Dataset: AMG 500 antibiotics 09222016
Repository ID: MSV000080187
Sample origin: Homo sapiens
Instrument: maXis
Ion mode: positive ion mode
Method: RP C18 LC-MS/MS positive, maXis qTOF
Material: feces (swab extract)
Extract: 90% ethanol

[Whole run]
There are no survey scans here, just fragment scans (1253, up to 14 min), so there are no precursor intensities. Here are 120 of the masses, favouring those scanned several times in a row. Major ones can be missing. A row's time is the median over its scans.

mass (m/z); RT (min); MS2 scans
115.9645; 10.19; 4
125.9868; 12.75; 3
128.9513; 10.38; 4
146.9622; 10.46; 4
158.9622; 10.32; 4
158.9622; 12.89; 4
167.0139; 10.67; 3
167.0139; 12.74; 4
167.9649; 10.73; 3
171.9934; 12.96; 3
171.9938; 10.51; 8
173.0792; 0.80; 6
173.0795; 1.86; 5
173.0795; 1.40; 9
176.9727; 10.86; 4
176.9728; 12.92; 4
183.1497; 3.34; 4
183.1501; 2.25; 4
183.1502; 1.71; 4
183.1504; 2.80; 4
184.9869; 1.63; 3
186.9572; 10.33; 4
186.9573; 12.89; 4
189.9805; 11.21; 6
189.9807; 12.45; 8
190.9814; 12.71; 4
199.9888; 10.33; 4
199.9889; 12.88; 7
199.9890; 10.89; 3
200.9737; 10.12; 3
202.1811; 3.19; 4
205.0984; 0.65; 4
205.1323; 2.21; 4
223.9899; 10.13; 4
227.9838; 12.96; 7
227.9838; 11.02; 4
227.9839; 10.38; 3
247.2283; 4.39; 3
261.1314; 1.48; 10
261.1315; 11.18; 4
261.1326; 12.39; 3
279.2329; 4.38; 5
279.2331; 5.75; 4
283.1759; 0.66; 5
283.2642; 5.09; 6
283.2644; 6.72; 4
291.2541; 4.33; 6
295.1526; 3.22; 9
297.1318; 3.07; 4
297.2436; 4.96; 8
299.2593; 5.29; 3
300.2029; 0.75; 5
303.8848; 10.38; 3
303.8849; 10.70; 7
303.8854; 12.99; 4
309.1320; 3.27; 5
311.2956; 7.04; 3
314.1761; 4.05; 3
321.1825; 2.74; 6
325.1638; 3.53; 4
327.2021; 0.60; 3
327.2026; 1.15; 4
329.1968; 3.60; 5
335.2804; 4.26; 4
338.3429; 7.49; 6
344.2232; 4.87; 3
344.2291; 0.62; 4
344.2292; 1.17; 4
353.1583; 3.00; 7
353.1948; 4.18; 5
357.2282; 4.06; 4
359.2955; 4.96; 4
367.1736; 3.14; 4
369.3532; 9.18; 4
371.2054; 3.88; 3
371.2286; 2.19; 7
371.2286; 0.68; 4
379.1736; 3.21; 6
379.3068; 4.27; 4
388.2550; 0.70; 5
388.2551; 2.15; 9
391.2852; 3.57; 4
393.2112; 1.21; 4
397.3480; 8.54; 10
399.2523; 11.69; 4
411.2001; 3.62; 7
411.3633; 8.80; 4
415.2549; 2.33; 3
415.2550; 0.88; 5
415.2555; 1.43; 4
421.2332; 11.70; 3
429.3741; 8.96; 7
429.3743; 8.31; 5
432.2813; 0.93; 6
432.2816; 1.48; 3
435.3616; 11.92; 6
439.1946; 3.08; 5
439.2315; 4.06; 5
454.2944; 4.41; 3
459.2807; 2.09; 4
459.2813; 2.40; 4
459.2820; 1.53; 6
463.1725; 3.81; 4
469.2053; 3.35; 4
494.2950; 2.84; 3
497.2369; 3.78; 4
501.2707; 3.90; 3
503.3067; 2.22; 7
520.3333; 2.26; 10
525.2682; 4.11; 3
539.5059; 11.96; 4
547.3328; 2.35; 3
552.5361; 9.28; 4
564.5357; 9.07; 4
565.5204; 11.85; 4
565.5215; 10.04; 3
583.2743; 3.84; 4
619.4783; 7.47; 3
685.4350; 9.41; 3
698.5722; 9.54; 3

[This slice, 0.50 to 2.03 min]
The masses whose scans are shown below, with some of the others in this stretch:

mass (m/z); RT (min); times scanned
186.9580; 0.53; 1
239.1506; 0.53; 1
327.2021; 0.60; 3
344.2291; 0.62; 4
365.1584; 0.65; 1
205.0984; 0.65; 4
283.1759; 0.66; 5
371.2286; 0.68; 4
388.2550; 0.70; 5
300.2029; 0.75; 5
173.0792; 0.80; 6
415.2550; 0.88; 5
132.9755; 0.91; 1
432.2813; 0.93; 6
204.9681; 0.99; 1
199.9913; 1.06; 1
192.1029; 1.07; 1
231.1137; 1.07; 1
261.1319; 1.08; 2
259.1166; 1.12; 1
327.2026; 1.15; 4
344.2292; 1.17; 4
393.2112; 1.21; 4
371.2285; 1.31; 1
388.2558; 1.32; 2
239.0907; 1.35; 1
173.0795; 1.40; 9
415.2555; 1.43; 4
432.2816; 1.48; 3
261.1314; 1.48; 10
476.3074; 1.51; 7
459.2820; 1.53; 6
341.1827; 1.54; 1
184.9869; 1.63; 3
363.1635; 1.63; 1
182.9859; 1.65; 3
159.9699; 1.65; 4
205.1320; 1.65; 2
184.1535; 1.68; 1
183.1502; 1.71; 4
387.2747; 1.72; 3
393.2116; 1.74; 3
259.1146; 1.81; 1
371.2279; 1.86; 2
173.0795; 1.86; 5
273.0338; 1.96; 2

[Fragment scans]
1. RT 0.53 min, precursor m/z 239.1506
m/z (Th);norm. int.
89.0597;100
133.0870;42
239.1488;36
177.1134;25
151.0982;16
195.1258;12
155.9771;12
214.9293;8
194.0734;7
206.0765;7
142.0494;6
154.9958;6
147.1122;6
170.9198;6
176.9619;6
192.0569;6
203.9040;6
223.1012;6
[M+H]+ of C10H22O6; a weak lead is pentaethylene glycol, OCCOCCOCCOCCOCCO or something close to it. This scan alone may not settle the call. (p = 0.69).
Peak formulas, by exact mass:
89.0597 C4H9O2+
133.0870 C6H13O3+
177.1134 C8H17O4+ (C2H6O2 lost)
239.1488 precursor
Possible structures for C10H22O6 [M+H]+ (probability):
pentaethylene glycol, OCCOCCOCCOCCOCCO 0.35
other 0.65

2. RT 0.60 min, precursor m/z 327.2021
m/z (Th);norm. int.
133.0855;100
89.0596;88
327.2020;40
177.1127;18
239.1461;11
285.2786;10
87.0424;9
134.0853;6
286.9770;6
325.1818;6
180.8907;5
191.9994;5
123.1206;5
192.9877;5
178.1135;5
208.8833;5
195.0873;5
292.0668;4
Likely heptaethylene glycol, OCCOCCOCCOCCOCCOCCOCCO (C14H30O8, [M+H]+). (p = 0.78). Class: Organooxygen compounds.
Peak formulas, by exact mass:
89.0596 C4H9O2+
133.0855 C6H13O3+
177.1127 C8H17O4+
195.0873 C7H15O6+
327.2020 precursor
Possible structures for C14H30O8 [M+H]+ (probability):
heptaethylene glycol, OCCOCCOCCOCCOCCOCCOCCO 0.78
other 0.22

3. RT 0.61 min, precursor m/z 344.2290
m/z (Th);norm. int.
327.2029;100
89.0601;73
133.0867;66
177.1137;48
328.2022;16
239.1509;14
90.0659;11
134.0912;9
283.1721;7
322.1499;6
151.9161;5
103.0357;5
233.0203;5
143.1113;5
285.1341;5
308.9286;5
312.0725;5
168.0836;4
Elutes with scan 2, and the two masses fit one molecule, C14H30O8, as [M+H]+ there and [M+NH4]+ here. [M+NH4]+ of C14H30O8: heptaethylene glycol, OCCOCCOCCOCCOCCOCCOCCO, or an isomer much like it. (p = 0.93). Class: Organooxygen compounds.
Peak formulas, by exact mass:
89.0601 C4H9O2+
133.0867 C6H13O3+
177.1137 C8H17O4+
239.1509 C10H23O6+
327.2029 C14H31O8+ (NH3 lost)
Possible structures for C14H30O8 [M+NH4]+ (probability):
heptaethylene glycol, OCCOCCOCCOCCOCCOCCOCCO 0.45
other 0.55

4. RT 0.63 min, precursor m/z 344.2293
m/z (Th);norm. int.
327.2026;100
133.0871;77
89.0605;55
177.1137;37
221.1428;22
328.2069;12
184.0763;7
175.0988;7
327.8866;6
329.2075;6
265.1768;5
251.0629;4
Appears at about the same time as scan 2, and the two masses fit one molecule, C14H30O8, as [M+H]+ there and [M+NH4]+ here. [M+NH4]+ of C14H30O8: heptaethylene glycol, OCCOCCOCCOCCOCCOCCOCCO, or an isomer much like it. (p = 0.92). Class: Organooxygen compounds.
Peak formulas, by exact mass:
89.0605 C4H9O2+
133.0871 C6H13O3+
177.1137 C8H17O4+
327.2026 C14H31O8+ (NH3 lost)
Possible structures for C14H30O8 [M+NH4]+ (probability):
heptaethylene glycol, OCCOCCOCCOCCOCCOCCOCCO 0.45
other 0.55

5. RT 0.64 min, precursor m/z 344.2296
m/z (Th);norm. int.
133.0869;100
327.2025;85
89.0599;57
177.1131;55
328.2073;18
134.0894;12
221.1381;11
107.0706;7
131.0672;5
Elutes with scan 2, and the two masses fit one molecule, C14H30O8, as [M+H]+ there and [M+NH4]+ here. [M+NH4]+ of C14H30O8: heptaethylene glycol, OCCOCCOCCOCCOCCOCCOCCO, or an isomer much like it. (p = 0.94). Class: Organooxygen compounds.
Peak formulas, by exact mass:
89.0599 C4H9O2+
107.0706 C4H11O3+
133.0869 C6H13O3+
177.1131 C8H17O4+
327.2025 C14H31O8+ (NH3 lost)
Possible structures for C14H30O8 [M+NH4]+ (probability):
heptaethylene glycol, OCCOCCOCCOCCOCCOCCOCCO 0.46
other 0.54

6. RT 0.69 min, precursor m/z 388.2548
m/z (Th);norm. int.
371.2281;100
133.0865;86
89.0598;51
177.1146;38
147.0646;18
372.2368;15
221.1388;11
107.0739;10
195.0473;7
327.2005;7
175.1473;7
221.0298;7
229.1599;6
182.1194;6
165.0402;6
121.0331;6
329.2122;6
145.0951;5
The ion is C16H38NO9+. (p = 0.99). Class: Organooxygen compounds.
Peak formulas, by exact mass:
89.0598 C4H9O2+
133.0865 C6H13O3+
147.0646 C6H11O4+
165.0402 C5H9O6+
177.1146 C11H15NO+•
327.2005 C14H31O8+ (C2H7NO lost)
371.2281 C16H35O9+ (NH3 lost)

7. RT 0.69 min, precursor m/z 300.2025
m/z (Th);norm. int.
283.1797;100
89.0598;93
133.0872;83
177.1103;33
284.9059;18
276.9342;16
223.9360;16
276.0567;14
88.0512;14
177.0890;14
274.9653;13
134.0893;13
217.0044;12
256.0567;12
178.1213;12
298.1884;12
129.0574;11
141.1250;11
Ion formula probably C12H30NO7+. This ion alone may not settle the call.

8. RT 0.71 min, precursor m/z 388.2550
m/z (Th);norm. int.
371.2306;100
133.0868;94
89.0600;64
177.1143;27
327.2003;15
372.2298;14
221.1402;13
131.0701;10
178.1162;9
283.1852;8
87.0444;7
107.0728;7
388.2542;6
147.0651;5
The ion is C16H38NO9+. (p = 0.99). Class: Organooxygen compounds.
Peak formulas, by exact mass:
87.0444 C4H7O2+
89.0600 C4H9O2+
131.0701 C6H11O3+
133.0868 C6H13O3+
147.0651 C6H11O4+
177.1143 C11H15NO+•
327.2003 C14H31O8+ (C2H7NO lost)
371.2306 C16H35O9+ (NH3 lost)
388.2542 precursor

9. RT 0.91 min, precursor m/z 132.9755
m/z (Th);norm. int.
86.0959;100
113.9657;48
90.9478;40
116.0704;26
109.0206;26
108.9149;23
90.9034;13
No confident formula. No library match.

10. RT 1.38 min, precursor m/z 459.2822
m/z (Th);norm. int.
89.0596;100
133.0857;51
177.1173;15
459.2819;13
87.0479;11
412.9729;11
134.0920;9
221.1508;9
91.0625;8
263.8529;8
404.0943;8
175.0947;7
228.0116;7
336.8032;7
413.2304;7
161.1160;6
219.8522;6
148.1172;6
Likely decaethylene glycol, OCCOCCOCCOCCOCCOCCOCCOCCOCCOCCO (C20H42O11, [M+H]+). (p = 0.82). Class: Organooxygen compounds.
Peak formulas, by exact mass:
89.0596 C4H9O2+
133.0857 C6H13O3+
459.2819 precursor
Possible structures for C20H42O11 [M+H]+ (probability):
decaethylene glycol, OCCOCCOCCOCCOCCOCCOCCOCCOCCOCCO 0.82
other 0.18

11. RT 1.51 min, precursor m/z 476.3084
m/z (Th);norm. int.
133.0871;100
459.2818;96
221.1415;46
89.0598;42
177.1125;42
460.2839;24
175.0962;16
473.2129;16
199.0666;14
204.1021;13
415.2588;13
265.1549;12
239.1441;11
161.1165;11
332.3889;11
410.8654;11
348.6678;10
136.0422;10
Appears at about the same time as scan 10, and together they fit one molecule, C20H42O11, as [M+H]+ there and [M+NH4]+ here. So this ion is probably C20H46NO11+.
Peak formulas, by exact mass:
89.0598 C4H9O2+
133.0871 C6H13O3+
175.0962 C8H15O4+
177.1125 C8H17O4+
204.1021 C12H14NO2+
221.1415 C13H19NO2+•
239.1441 C17H19O+
459.2818 C20H43O11+ (NH3 lost)

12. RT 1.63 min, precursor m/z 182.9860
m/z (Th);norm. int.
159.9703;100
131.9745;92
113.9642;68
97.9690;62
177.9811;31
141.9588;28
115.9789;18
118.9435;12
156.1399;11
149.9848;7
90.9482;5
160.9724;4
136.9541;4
Likely inorganic or metal-containing ion. (p = 0.80)

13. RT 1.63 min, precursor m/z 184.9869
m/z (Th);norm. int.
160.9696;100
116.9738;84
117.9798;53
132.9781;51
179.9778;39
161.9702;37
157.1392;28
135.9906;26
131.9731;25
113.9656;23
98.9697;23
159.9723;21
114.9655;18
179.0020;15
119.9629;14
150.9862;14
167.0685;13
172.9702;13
No confident formula. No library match.

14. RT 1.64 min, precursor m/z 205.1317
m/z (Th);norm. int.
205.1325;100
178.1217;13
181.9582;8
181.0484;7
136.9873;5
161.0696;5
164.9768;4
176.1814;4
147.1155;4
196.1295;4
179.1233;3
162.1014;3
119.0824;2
The ion is C10H18N2NaO+. This scan alone may not settle the call.

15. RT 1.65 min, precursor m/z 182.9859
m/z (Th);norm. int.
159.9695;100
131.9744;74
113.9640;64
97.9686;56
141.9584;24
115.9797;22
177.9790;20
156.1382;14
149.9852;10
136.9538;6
Likely inorganic or metal-containing ion. (p = 0.80)

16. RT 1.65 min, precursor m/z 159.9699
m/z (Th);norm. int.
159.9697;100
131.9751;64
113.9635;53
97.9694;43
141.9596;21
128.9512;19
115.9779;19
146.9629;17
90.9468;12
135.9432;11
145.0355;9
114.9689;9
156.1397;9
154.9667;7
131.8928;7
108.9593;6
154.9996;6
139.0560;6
Likely inorganic or metal-containing ion. (p = 0.80)

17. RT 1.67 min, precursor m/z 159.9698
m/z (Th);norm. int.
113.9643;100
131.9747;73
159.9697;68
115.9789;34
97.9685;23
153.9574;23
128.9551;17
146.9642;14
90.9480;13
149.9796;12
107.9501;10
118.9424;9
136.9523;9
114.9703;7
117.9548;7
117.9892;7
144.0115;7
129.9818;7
Likely inorganic or metal-containing ion. (p = 0.80)

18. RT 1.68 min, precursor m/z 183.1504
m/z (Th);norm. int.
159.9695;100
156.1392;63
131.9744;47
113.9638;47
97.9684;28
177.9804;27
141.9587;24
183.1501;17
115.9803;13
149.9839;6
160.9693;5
Likely formula C10H18N2O ([M+H]+, ion C10H19N2O+). Some main peaks are unassigned, so the spectrum may be mixed.

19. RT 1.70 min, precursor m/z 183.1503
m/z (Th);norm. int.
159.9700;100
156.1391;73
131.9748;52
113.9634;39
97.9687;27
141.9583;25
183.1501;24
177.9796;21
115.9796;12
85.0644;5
Likely formula C10H18N2O ([M+H]+, ion C10H19N2O+). Some main peaks are unassigned, so the spectrum may be mixed.

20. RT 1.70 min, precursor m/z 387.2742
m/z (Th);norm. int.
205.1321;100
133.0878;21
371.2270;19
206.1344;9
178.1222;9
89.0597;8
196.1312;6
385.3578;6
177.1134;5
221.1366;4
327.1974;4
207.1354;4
Appears at about the same time as scan 18, and together they fit one molecule, C10H18N2O, as [M+H]+ there and [2M+Na]+ here. That would make the ion C20H36N4NaO2+.
Peak formulas, by exact mass:
196.1312 C9H19NNaO2+
205.1321 C10H18N2NaO+

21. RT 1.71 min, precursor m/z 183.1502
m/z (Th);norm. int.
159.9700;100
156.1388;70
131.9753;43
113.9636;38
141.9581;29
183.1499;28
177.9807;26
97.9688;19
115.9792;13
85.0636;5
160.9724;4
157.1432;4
Likely formula C10H18N2O ([M+H]+, ion C10H19N2O+). Some main peaks are unassigned, so the spectrum may be mixed.

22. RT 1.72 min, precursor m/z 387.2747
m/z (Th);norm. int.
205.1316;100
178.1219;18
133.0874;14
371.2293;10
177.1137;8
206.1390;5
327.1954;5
Comes out with scan 18, and together they fit one molecule, C10H18N2O, as [M+H]+ there and [2M+Na]+ here. The ion is then C20H36N4NaO2+.
Peak formulas, by exact mass:
205.1316 C10H18N2NaO+

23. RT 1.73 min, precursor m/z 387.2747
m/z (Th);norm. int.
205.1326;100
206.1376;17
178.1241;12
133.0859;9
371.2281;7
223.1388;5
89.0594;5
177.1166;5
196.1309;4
Comes out with scan 18, and together they fit one molecule, C10H18N2O, as [M+H]+ there and [2M+Na]+ here. That would make the ion C20H36N4NaO2+.
Peak formulas, by exact mass:
178.1241 C11H16NO+
196.1309 C9H19NNaO2+
205.1326 C10H18N2NaO+

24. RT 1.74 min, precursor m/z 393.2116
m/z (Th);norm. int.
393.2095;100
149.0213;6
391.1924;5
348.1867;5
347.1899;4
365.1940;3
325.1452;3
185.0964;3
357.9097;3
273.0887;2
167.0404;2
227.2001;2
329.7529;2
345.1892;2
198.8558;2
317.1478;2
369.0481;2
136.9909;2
Ion formula probably C16H34NaO9+. This ion alone may not settle the call.

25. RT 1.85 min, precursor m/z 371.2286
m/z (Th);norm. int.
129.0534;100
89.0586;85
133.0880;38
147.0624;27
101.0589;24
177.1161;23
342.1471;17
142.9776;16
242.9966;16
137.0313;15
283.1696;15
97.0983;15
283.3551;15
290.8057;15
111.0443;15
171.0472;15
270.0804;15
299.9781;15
Ion formula probably C16H35O9+. This scan alone may not settle the call. Some main peaks are unassigned, so the spectrum may be mixed.

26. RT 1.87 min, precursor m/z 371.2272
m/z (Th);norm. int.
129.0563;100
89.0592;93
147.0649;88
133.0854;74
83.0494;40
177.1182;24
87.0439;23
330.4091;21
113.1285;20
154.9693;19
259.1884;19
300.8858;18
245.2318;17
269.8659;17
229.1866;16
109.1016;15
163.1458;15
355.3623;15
Ion formula probably C16H35O9+. Some main peaks are unassigned, so the spectrum may be mixed.

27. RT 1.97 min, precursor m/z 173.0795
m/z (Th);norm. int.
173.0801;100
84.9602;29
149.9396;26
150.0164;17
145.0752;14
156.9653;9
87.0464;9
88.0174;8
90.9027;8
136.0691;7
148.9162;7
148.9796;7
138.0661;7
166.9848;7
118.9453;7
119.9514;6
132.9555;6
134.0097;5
Likely inorganic or metal-containing ion. This scan alone may not settle the call. (p = 0.78)

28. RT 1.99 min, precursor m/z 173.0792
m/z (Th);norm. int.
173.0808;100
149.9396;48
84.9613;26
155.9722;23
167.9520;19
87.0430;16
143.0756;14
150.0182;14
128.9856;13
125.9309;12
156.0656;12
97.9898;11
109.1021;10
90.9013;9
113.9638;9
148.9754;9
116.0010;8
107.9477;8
Likely inorganic or metal-containing ion. This scan alone may not settle the call. (p = 0.76)

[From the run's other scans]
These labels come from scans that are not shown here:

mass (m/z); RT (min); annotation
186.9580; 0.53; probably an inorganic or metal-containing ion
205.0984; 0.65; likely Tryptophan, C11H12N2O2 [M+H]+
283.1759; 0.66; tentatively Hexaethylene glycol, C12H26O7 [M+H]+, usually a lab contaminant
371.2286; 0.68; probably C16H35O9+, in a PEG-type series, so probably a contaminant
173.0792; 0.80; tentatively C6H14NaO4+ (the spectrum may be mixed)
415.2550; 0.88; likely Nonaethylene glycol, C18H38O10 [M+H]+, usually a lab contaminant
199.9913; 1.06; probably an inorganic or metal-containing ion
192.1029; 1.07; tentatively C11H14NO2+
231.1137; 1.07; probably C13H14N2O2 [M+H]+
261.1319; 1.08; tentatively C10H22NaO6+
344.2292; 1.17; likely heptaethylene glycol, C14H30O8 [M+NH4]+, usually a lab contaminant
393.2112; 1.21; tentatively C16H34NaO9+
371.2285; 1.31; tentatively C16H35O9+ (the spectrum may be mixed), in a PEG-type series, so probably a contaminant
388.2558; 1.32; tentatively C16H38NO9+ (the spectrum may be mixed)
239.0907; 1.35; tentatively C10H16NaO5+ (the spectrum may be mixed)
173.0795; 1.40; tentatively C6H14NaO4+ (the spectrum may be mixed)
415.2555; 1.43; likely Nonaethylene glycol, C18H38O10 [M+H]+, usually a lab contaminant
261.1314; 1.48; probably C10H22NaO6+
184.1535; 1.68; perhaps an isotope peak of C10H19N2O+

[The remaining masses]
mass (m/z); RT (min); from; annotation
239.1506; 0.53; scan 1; tentatively pentaethylene glycol or an isomer, C10H22O6 [M+H]+, usually a lab contaminant
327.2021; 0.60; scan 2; likely heptaethylene glycol, C14H30O8 [M+H]+, usually a lab contaminant
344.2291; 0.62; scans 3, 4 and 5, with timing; probably [M+NH4]+ of the molecule that gives 327.2021 (likely heptaethylene glycol), usually a lab contaminant
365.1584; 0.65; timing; probably [M+K]+ of the molecule that gives 327.2021 (likely heptaethylene glycol), usually a lab contaminant
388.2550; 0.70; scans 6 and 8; C16H38NO9+
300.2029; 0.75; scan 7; tentatively C12H30NO7+
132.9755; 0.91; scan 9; unknown
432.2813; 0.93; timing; probably [M+NH4]+ of the molecule that gives 415.2550 (likely Nonaethylene glycol), usually a lab contaminant
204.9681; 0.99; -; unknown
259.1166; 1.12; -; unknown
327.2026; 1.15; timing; probably [M+H]+ of the molecule that gives 344.2292 (likely heptaethylene glycol), usually a lab contaminant
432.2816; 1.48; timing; probably [M+NH4]+ of the molecule that gives 415.2555 (likely Nonaethylene glycol), usually a lab contaminant
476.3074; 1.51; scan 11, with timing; probably [M+NH4]+ of the molecule that gives 459.2820 (likely decaethylene glycol), usually a lab contaminant
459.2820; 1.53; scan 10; likely decaethylene glycol, C20H42O11 [M+H]+, usually a lab contaminant
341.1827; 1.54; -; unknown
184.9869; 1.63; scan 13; unknown
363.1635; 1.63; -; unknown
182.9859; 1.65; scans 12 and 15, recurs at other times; probably an inorganic or metal-containing ion (perhaps background, or a peak's tail)
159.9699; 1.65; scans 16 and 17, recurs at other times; probably an inorganic or metal-containing ion (perhaps background, or a peak's tail)
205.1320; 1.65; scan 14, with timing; probably [M+Na]+ of the molecule that gives 183.1502 (C10H18N2O)
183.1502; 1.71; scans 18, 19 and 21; probably C10H18N2O [M+H]+ (the spectrum may be mixed)
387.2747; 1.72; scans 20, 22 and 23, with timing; probably [2M+Na]+ of the molecule that gives 183.1502 (C10H18N2O)
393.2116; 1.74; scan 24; tentatively C16H34NaO9+
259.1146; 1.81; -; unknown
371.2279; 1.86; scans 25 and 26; tentatively C16H35O9+ (the spectrum may be mixed), in a PEG-type series, so probably a contaminant
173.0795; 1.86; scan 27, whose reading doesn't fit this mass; unknown
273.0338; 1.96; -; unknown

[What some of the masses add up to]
- At 0.60 min, 3 masses probably come from one molecule, likely heptaethylene glycol (C14H30O8), usually a lab contaminant: 327.2021 [M+H]+, 344.2291 [M+NH4]+ and 365.1584 [M+K]+.
- At 0.88 min, 2 masses probably come from one molecule, likely Nonaethylene glycol (C18H38O10), usually a lab contaminant: 415.2550 [M+H]+ and 432.2813 [M+NH4]+.
- At 1.17 min, 2 masses probably come from one molecule, likely heptaethylene glycol (C14H30O8), usually a lab contaminant: 344.2292 [M+NH4]+ and 327.2026 [M+H]+.
- At 1.43 min, 2 masses probably come from one molecule, likely Nonaethylene glycol (C18H38O10), usually a lab contaminant: 415.2555 [M+H]+ and 432.2816 [M+NH4]+.
- At 1.53 min, 2 masses probably come from one molecule, likely decaethylene glycol (C20H42O11), usually a lab contaminant: 459.2820 [M+H]+ and 476.3074 [M+NH4]+.
- At 1.71 min, 3 masses probably come from one molecule, C10H18N2O: 183.1502 [M+H]+, 205.1320 [M+Na]+ and 387.2747 [2M+Na]+.